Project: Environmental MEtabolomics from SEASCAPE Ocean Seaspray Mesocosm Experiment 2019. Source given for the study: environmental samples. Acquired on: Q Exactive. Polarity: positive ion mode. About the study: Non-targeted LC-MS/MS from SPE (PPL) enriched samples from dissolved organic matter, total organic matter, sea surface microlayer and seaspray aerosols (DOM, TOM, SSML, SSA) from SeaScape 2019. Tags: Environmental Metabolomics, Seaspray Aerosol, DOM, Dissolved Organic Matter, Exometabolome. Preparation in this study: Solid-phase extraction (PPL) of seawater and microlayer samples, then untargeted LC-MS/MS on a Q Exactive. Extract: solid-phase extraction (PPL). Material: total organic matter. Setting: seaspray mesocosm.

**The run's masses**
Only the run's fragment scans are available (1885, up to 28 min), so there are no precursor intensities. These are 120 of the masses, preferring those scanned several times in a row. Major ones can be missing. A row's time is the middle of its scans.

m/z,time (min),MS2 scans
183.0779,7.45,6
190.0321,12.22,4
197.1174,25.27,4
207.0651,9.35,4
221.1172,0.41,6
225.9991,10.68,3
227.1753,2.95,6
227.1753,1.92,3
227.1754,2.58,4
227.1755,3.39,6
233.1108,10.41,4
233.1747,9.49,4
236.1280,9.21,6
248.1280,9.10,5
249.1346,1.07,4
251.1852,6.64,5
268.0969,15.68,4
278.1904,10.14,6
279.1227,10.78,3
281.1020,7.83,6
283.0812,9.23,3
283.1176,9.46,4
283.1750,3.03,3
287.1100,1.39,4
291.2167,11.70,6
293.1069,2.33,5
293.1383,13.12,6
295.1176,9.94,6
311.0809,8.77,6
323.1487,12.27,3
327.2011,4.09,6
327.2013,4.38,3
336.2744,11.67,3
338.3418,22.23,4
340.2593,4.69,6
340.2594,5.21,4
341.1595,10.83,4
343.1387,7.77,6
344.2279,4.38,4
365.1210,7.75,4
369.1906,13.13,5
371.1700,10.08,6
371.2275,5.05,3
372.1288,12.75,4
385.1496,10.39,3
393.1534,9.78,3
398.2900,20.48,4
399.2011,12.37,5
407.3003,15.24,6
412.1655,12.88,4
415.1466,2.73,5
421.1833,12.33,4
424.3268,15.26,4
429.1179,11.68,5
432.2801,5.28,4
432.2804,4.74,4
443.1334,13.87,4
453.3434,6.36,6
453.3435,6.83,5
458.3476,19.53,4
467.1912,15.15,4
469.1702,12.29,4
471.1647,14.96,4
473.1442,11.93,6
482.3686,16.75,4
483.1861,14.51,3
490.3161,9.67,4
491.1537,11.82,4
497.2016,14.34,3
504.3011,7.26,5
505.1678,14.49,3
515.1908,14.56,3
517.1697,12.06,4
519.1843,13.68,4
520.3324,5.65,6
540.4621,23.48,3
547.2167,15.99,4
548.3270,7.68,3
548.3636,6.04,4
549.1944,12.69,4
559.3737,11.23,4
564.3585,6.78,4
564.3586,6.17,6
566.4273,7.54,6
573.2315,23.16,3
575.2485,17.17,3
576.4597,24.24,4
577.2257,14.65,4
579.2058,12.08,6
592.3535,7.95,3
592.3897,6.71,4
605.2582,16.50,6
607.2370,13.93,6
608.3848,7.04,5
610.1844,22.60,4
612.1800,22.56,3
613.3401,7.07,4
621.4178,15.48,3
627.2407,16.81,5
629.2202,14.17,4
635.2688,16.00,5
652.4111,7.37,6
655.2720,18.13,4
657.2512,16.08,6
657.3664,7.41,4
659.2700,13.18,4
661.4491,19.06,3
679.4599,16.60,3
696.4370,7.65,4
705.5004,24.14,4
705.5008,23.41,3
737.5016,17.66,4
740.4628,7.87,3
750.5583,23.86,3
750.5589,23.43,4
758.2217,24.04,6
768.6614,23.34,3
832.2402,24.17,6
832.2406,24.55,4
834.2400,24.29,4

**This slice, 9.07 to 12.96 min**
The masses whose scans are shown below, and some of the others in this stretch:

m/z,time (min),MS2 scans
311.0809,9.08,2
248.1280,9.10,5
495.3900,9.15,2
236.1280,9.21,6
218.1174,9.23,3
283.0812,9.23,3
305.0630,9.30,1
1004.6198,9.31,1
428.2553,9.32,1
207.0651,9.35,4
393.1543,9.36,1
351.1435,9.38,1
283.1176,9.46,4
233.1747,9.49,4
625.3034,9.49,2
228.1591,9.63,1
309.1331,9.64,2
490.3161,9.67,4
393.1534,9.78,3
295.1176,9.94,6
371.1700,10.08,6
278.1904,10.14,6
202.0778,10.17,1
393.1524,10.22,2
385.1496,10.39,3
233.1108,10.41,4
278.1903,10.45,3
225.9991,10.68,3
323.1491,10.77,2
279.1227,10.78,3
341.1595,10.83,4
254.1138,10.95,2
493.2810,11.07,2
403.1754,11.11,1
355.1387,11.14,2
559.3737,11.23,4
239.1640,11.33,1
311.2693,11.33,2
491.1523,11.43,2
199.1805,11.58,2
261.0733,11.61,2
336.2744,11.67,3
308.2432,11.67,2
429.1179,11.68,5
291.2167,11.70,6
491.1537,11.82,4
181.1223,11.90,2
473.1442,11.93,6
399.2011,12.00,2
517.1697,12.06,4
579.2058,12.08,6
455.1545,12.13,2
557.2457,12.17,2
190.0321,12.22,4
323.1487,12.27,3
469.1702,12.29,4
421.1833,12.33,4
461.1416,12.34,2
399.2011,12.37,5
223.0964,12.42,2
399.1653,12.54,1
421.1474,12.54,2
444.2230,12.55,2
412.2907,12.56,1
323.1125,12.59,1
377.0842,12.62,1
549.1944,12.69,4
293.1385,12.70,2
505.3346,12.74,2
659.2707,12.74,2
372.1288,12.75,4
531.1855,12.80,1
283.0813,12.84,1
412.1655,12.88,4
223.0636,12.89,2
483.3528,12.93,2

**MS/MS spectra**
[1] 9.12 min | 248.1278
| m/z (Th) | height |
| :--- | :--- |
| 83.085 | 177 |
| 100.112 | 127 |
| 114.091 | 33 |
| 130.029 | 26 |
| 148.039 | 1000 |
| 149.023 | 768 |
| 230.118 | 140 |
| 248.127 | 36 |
[M+H]+ of C14H17NO3, probably 2-(cyclohexylcarbamoyl)benzoic acid, O=C(O)c1ccccc1C(=O)NC1CCCCC1. Confidence 0.76.
Annotated peaks:
- 248.127 precursor
- 230.118 C14H16NO2+ (loss of H2O)
- 149.023 C8H5O3+ (*C(=O)c1ccccc1C(=O)O)
- 148.039 C8H6NO2+
- 100.112 C6H14N+ (*NC1CCCCC1)
- 83.085 C6H11+ (*C1CCCCC1)
Chance of each structure for C14H17NO3 [M+H]+:
- 2-(cyclohexylcarbamoyl)benzoic acid, O=C(O)c1ccccc1C(=O)NC1CCCCC1 (0.76)
- not listed (0.24)

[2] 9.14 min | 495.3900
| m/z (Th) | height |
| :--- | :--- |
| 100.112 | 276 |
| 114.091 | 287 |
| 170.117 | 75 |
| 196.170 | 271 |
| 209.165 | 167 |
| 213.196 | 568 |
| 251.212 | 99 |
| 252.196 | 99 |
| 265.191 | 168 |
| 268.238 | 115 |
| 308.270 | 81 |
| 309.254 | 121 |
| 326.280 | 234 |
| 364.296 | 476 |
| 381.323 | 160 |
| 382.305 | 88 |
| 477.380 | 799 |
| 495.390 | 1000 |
C27H51N4O4+; most likely C27H50N4O4 as [M+H]+. No structure assigned. Confidence 0.88. Likely class: Lactams.
Annotated peaks:
- 495.390 precursor
- 477.380 C27H49N4O3+ (loss of H2O)
- 381.323 C21H41N4O2+
- 364.296 C21H38N3O2+
- 326.280 C18H36N3O2+
- 309.254 C18H33N2O2+
- 308.270 C18H34N3O+
- 268.238 C15H30N3O+
- 265.191 C15H25N2O2+
- 252.196 C15H26NO2+
- 251.212 C15H27N2O+
- 213.196 C12H25N2O+
- 209.165 C12H21N2O+
- 196.170 C12H22NO+
- 170.117 C9H16NO2+
- 114.091 C6H12NO+
- 100.112 C6H14N+

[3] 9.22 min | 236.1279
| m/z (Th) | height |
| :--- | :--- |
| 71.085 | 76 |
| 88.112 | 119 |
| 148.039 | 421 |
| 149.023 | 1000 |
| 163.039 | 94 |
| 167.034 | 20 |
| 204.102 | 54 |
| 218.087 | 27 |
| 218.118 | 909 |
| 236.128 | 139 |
C13H18NO3+; most likely C13H17NO3 as [M+H]+. No structure assigned. Confidence 1.00.
Annotated peaks:
- 236.128 precursor
- 218.118 C13H16NO2+ (loss of H2O)
- 204.102 C12H14NO2+ (loss of CH4O)
- 163.039 C9H7O3+ (loss of C4H11N)
- 149.023 C8H5O3+ (loss of C5H13N)
- 148.039 C8H6NO2+ (loss of C5H12O)
- 88.112 C5H14N+
- 71.085 C5H11+
Chance of each structure for C13H17NO3 [M+H]+:
- 2-(2-methylbutylcarbamoyl)benzoic acid, CCC(C)CNC(=O)c1ccccc1C(=O)O (0.20)
- 2-(3-methylbutylcarbamoyl)benzoic acid, CC(C)CCNC(=O)c1ccccc1C(=O)O (0.05)
- not listed (0.75)

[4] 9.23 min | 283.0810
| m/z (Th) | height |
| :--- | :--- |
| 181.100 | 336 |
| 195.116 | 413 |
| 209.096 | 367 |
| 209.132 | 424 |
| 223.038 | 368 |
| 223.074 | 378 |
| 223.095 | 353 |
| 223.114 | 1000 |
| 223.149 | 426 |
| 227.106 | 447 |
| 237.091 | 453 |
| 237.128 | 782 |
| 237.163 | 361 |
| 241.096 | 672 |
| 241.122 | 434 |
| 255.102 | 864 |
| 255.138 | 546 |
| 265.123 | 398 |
The ion is C13H15O7+. This scan alone may not settle the call.

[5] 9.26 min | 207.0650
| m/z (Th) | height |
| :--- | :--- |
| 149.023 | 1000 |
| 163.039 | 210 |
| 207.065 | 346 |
The ion is C11H11O4+. Confidence 0.99.
Annotated peaks:
- 207.065 precursor
- 163.039 C9H7O3+ (loss of C2H4O)
- 149.023 C8H5O3+ (loss of C3H6O)

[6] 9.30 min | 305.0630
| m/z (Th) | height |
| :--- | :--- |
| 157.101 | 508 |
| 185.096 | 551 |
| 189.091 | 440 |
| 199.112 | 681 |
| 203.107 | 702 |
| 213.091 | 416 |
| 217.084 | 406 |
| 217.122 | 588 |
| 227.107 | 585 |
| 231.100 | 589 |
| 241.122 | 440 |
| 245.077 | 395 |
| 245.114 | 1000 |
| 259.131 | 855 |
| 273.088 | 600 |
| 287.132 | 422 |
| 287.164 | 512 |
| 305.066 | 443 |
The ion is C13H14NaO7+. This ion alone may not settle the call.

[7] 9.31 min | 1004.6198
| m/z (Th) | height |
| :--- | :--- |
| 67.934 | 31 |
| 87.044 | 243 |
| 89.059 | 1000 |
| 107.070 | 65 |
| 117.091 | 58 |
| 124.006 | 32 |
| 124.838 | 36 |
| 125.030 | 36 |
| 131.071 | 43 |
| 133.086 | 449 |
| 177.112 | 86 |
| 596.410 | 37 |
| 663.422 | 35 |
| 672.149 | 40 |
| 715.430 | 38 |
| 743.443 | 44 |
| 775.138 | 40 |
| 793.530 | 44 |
[M+NH4]+ of C44H90O23, probably OCCOCCOCCOCCOCCOCCOCCOCCOCCOCCOCCOCCOCCOCCOCCOCCOCCOCCOCCOCCOCCOCCO. Confidence 0.73. Likely class: Organooxygen compounds.
Annotated peaks:
- 793.530 C41H77O14+
- 177.112 C8H17O4+ (*CCOCCOCCOCCO)
- 133.086 C6H13O3+ (*CCOCCOCCO)
- 131.071 C6H11O3+
- 117.091 C6H13O2+
- 107.070 C4H11O3+ (*OCCOCCO)
- 89.059 C4H9O2+ (*CCOCCO)
- 87.044 C4H7O2+
Chance of each structure for C44H90O23 [M+NH4]+:
- OCCOCCOCCOCCOCCOCCOCCOCCOCCOCCOCCOCCOCCOCCOCCOCCOCCOCCOCCOCCOCCOCCO (0.73)
- not listed (0.27)

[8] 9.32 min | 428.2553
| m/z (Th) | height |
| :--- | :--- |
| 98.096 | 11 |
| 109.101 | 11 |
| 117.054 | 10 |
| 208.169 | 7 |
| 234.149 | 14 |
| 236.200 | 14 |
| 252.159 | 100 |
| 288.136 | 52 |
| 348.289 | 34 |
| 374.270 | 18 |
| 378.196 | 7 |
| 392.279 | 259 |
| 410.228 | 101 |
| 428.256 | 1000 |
Neutral losses: HCl to 392.279, HPO3 to 348.289.

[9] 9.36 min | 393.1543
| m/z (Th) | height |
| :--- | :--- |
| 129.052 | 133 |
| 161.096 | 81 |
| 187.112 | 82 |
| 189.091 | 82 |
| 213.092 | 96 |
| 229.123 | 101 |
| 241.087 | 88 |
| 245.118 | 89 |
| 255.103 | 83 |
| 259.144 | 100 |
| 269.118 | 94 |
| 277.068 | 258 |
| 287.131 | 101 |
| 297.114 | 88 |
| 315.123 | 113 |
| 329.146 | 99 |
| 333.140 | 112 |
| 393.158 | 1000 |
Neutral losses: C6H12O6 to 213.092.

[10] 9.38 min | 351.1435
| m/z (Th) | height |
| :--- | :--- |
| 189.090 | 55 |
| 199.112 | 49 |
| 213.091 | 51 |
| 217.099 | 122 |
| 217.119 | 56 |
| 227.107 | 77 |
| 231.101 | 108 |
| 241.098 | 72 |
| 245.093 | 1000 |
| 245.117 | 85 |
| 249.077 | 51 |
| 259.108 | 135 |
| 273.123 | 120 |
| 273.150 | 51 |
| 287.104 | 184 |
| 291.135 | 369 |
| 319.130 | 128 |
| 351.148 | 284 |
C18H23O7+; most likely C18H22O7 as [M+H]+. No structure assigned. Much of the strong signal is not assigned to this ion.

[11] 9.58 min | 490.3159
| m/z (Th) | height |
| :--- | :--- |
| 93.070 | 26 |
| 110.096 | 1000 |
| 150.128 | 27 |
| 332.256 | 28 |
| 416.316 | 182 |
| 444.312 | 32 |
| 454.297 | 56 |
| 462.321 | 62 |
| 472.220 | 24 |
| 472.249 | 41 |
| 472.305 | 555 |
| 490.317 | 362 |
The ion is C28H44NO6+. Confidence 1.00.
Annotated peaks:
- 490.317 precursor
- 472.305 C28H42NO5+ (loss of H2O)
- 462.321 C27H44NO5+ (loss of CO)
- 416.316 C26H42NO3+ (loss of C2H2O3)
- 110.096 C7H12N+

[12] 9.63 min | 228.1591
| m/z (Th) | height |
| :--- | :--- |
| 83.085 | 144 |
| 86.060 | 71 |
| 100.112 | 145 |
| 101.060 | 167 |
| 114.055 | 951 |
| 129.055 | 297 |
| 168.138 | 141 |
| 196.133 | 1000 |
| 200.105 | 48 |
C12H22NO3+; most likely C12H21NO3 as [M+H]+. No structure assigned. Confidence 0.99.
Annotated peaks:
- 196.133 C11H18NO2+ (loss of CH4O)
- 168.138 C10H18NO+ (loss of C2H4O2)
- 129.055 C6H9O3+ (loss of C6H13N)
- 114.055 C5H8NO2+
- 101.060 C5H9O2+
- 100.112 C6H14N+
- 86.060 C4H8NO+
- 83.085 C6H11+
Chance of each structure for C12H21NO3 [M+H]+:
- COC(=O)CCCC(=O)NC1CCCCC1 (in silico) (0.16)
- not listed (0.84)

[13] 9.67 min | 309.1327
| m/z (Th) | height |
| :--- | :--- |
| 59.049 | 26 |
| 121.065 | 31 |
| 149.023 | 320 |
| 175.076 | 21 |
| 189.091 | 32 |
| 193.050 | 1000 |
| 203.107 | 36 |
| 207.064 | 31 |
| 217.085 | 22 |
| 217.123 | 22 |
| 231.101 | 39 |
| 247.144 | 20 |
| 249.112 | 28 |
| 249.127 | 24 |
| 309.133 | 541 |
The ion is C16H21O6+. Confidence 0.98.
Annotated peaks:
- 309.133 precursor
- 193.050 C10H9O4+
- 149.023 C8H5O3+

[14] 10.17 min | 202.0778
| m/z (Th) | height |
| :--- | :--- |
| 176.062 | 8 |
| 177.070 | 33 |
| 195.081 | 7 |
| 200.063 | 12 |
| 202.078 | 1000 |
Likely calcium adduct ion: CaC10H14N2+. Confidence 0.53.

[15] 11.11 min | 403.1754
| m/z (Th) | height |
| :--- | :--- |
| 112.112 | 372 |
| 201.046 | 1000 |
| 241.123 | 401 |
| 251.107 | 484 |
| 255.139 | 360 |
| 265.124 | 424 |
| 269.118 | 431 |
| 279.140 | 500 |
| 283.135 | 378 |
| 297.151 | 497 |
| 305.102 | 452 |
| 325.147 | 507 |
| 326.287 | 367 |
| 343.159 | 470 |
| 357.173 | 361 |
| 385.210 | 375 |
Tentative composition C22H27O7+.

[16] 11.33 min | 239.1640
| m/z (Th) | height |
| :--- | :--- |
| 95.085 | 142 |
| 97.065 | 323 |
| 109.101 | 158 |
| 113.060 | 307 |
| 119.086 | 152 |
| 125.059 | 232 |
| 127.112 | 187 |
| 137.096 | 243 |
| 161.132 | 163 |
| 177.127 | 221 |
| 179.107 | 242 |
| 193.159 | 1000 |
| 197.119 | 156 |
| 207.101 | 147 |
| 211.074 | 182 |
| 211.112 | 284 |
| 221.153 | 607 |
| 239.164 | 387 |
The ion is C14H23O3+. Confidence 1.00.
Annotated peaks:
- 239.164 precursor
- 221.153 C14H21O2+ (loss of H2O)
- 193.159 C13H21O+ (loss of CH2O2)
- 179.107 C11H15O2+ (loss of C3H8O)
- 177.127 C12H17O+ (loss of C2H6O2)
- 161.132 C12H17+ (loss of C2H6O3)
- 137.096 C9H13O+
- 127.112 C8H15O+
- 125.059 C7H9O2+
- 119.086 C9H11+
- 113.060 C6H9O2+
- 109.101 C8H13+
- 97.065 C6H9O+
- 95.085 C7H11+

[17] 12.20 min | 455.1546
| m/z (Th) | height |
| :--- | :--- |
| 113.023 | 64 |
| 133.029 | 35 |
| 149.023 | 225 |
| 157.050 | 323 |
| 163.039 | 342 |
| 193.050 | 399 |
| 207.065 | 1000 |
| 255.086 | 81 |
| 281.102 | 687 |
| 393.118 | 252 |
Tentative composition C21H27O11+. Confidence 0.77.
Annotated peaks:
- 393.118 C19H21O9+ (loss of C2H6O2)
- 281.102 C14H17O6+
- 255.086 C12H15O6+
- 207.065 C11H11O4+
- 193.050 C10H9O4+
- 163.039 C9H7O3+
- 157.050 C7H9O4+
- 149.023 C8H5O3+
- 113.023 C5H5O3+

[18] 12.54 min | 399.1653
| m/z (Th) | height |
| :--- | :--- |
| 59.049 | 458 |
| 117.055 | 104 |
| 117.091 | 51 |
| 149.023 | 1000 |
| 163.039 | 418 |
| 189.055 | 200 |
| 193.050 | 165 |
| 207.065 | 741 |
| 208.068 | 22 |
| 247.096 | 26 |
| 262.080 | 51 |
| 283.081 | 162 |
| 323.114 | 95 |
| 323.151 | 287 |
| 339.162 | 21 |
Tentative composition C19H27O9+. Confidence 0.75.
Annotated peaks:
- 283.081 C13H15O7+
- 207.065 C11H11O4+
- 193.050 C10H9O4+
- 189.055 C11H9O3+
- 163.039 C9H7O3+
- 149.023 C8H5O3+
- 117.091 C6H13O2+
- 117.055 C5H9O3+
- 59.049 C3H7O+

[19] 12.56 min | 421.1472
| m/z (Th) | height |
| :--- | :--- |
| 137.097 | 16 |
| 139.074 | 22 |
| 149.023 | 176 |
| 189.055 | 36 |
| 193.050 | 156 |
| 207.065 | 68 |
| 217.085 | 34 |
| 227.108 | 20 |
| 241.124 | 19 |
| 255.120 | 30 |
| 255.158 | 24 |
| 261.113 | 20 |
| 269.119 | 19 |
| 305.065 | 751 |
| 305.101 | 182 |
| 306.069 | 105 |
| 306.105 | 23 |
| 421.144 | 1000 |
C19H26NaO9+; most likely C19H26O9 as [M+Na]+. No structure assigned.

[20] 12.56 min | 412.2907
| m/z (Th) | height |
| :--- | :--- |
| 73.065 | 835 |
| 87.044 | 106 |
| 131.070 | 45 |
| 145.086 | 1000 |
Tentative composition C19H42NO8+. Confidence 0.81.
Annotated peaks:
- 145.086 C7H13O3+
- 131.070 C6H11O3+
- 87.044 C4H7O2+
- 73.065 C4H9O+

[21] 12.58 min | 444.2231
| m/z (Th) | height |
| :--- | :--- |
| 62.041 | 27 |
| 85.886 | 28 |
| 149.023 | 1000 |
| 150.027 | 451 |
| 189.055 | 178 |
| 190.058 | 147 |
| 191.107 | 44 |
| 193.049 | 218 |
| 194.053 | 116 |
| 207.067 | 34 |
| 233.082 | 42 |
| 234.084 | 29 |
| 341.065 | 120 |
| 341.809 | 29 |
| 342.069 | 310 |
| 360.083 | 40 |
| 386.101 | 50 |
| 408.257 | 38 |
C21H34NO9+; most likely C21H30O9 as [M+NH4]+. No structure assigned. Confidence 0.83. Likely class: Benzene and substituted derivatives.
Annotated peaks:
- 193.049 C10H9O4+
- 191.107 C12H15O2+
- 189.055 C11H9O3+
- 149.023 C8H5O3+

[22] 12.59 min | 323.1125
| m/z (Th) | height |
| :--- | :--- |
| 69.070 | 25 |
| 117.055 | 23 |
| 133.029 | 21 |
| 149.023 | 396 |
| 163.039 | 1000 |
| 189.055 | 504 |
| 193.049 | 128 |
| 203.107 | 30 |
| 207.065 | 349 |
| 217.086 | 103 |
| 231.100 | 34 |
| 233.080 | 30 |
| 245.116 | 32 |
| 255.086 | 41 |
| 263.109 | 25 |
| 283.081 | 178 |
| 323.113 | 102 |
Tentative composition C16H19O7+. Confidence 0.74.
Annotated peaks:
- 323.113 precursor
- 283.081 C13H15O7+ (loss of C3H4)
- 255.086 C12H15O6+ (loss of C4H4O)
- 217.086 C13H13O3+
- 207.065 C11H11O4+
- 193.049 C10H9O4+
- 189.055 C11H9O3+
- 163.039 C9H7O3+
- 149.023 C8H5O3+

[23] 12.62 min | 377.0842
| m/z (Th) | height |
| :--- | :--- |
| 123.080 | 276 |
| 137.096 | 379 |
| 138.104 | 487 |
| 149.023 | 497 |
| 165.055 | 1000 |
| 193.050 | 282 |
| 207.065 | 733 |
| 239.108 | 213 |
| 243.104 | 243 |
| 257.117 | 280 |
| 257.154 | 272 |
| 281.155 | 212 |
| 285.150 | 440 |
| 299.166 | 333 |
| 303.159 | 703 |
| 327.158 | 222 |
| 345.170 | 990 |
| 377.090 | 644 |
Fragments with one fitting formula: 137.096 C9H13O+, 123.080 C8H11O+.

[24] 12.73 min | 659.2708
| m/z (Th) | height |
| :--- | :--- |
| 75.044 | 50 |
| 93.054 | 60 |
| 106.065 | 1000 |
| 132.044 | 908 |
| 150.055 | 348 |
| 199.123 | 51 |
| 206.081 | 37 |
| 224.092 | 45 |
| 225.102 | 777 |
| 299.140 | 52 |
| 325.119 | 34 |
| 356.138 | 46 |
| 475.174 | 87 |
C35H39N4O9+; most likely C35H38N4O9 as [M+H]+. No structure assigned. Confidence 0.92.
Annotated peaks:
- 475.174 C28H27O7+
- 299.140 C17H19N2O3+
- 225.102 C14H13N2O+
- 224.092 C11H14NO4+
- 199.123 C13H15N2+
- 150.055 C8H8NO2+
- 132.044 C8H6NO+
- 106.065 C7H8N+
- 93.054 C3H9O3+
- 75.044 C3H7O2+
Chance of each structure for C35H38N4O9 [M+H]+:
- O=C(Nc1ccc(Cc2ccc(NC(=O)OCC(O)CO)cc2)cc1)Nc1ccc(Cc2ccc(NC(=O)OCC(O)CO)cc2)cc1 (in silico) (0.20)
- not listed (0.80)

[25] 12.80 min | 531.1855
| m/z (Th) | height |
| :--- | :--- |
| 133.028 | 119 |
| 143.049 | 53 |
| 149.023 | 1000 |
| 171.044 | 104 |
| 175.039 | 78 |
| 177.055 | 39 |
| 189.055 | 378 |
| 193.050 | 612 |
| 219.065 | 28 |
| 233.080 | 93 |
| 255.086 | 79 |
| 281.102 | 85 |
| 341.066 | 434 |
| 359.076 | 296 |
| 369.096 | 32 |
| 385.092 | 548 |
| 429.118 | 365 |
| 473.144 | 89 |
Tentative composition C27H31O11+. Confidence 0.64.
Annotated peaks:
- 473.144 C24H25O10+ (loss of C3H6O)
- 429.118 C22H21O9+
- 385.092 C20H17O8+
- 359.076 C18H15O8+
- 341.066 C18H13O7+
- 281.102 C14H17O6+
- 255.086 C12H15O6+
- 233.080 C13H13O4+
- 193.050 C10H9O4+
- 189.055 C11H9O3+
- 175.039 C10H7O3+
- 171.044 C11H7O2+
- 149.023 C8H5O3+
- 143.049 C10H7O+
- 133.028 C8H5O2+

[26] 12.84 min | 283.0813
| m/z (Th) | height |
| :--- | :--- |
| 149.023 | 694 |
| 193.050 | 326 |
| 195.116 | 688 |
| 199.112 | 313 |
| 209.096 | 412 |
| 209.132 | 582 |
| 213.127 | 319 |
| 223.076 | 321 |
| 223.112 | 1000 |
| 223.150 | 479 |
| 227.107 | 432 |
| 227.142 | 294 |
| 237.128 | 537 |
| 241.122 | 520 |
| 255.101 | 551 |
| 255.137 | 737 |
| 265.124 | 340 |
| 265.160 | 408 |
The ion is C13H15O7+. This scan alone may not settle the call.

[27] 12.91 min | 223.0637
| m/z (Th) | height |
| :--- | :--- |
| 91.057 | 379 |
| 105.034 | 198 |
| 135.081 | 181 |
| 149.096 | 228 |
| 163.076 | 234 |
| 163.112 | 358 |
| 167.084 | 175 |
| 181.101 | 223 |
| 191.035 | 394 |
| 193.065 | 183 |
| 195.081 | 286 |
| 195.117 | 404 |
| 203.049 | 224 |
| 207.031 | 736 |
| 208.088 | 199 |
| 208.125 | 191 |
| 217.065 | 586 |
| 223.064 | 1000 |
Unassigned.

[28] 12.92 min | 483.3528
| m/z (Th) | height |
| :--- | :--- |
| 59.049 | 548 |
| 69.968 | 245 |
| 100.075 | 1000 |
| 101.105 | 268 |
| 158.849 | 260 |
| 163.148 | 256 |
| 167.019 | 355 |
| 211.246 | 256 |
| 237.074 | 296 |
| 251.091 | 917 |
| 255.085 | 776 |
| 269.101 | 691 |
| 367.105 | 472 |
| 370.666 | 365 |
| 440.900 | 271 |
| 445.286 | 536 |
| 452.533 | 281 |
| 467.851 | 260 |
Tentative composition C24H51O9+. This scan alone may not settle the call.

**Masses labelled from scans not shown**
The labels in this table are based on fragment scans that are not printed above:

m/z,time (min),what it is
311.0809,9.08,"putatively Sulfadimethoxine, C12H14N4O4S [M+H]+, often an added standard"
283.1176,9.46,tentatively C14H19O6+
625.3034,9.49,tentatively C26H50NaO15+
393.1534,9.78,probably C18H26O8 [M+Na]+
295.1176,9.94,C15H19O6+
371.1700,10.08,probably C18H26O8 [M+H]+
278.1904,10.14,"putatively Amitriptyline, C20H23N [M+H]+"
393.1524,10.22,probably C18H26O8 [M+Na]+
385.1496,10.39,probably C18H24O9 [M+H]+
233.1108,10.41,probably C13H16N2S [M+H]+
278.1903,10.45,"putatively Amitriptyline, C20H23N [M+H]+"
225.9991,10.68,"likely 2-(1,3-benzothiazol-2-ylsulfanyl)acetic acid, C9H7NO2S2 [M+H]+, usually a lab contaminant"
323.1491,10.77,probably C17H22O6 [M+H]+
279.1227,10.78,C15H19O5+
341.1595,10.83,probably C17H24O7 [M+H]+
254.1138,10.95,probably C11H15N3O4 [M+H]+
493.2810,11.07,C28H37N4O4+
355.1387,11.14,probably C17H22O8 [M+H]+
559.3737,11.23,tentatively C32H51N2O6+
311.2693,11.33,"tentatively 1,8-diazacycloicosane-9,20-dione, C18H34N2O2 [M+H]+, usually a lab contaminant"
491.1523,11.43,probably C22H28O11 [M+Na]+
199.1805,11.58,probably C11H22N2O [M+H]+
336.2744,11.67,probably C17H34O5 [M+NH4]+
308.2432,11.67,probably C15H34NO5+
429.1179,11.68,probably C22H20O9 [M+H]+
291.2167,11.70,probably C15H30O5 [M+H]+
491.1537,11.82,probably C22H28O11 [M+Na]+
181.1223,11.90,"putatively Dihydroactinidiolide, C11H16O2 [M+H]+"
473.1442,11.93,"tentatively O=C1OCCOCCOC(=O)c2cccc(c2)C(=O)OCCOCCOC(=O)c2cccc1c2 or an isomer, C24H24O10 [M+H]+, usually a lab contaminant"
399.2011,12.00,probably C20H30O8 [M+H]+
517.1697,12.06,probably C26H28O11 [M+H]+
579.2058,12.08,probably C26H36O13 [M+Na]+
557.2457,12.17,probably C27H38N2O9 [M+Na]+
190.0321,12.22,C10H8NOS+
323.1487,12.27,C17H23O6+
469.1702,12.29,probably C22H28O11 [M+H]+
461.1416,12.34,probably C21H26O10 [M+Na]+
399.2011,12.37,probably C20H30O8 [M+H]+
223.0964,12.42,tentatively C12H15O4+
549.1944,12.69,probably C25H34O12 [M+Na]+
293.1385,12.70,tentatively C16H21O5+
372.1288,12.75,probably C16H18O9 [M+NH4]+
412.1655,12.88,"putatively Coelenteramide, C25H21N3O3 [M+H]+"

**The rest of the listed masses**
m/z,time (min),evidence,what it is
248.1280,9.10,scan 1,"likely 2-(cyclohexylcarbamoyl)benzoic acid, C14H17NO3 [M+H]+"
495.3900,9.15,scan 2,probably C27H50N4O4 [M+H]+
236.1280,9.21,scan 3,probably C13H17NO3 [M+H]+
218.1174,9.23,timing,probably [M+H-H2O]+ of the molecule that gives 236.1280 (C13H17NO3)
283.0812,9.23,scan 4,probably C13H15O7+
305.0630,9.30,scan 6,probably C13H14NaO7+
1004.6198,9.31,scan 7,"likely OCCOCCOCCOCCOCCOCCOCCOCCOCCOCCOCCOCCOCCOCCOCCOCCOCCOCCOCCOCCOCCOCCO, C44H90O23 [M+NH4]+, usually a lab contaminant"
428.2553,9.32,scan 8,unassigned
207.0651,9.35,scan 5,C11H11O4+
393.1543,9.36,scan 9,unassigned
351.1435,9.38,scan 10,probably C18H22O7 [M+H]+ (the spectrum may be mixed)
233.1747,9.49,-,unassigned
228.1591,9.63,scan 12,probably C12H21NO3 [M+H]+
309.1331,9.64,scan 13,C16H21O6+
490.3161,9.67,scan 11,C28H44NO6+
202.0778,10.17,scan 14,probably a calcium adduct ion
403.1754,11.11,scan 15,tentatively C22H27O7+
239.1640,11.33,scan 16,C14H23O3+
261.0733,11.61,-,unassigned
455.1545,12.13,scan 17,tentatively C21H27O11+
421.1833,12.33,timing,probably [M+Na]+ of the molecule that gives 399.2011 (C20H30O8)
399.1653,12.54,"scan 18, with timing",probably [M+H]+ of the molecule that gives 421.1474 (C19H26O9)
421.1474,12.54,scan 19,probably C19H26O9 [M+Na]+
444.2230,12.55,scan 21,probably C21H30O9 [M+NH4]+
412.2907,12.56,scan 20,tentatively C19H42NO8+
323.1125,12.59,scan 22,tentatively C16H19O7+
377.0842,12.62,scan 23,unassigned
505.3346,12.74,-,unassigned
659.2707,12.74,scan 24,probably C35H38N4O9 [M+H]+
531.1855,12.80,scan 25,tentatively C27H31O11+
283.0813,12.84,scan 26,probably C13H15O7+
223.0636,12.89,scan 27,unassigned
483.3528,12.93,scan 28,tentatively C24H51O9+

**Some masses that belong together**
- At 9.21 min, 2 masses probably come from one molecule, C13H17NO3: 236.1280 [M+H]+ and 218.1174 [M+H-H2O]+.
- At 12.37 min, 2 masses probably come from one molecule, C20H30O8: 399.2011 [M+H]+ and 421.1833 [M+Na]+.
- At 12.54 min, 2 masses probably come from one molecule, C19H26O9: 421.1474 [M+Na]+ and 399.1653 [M+H]+.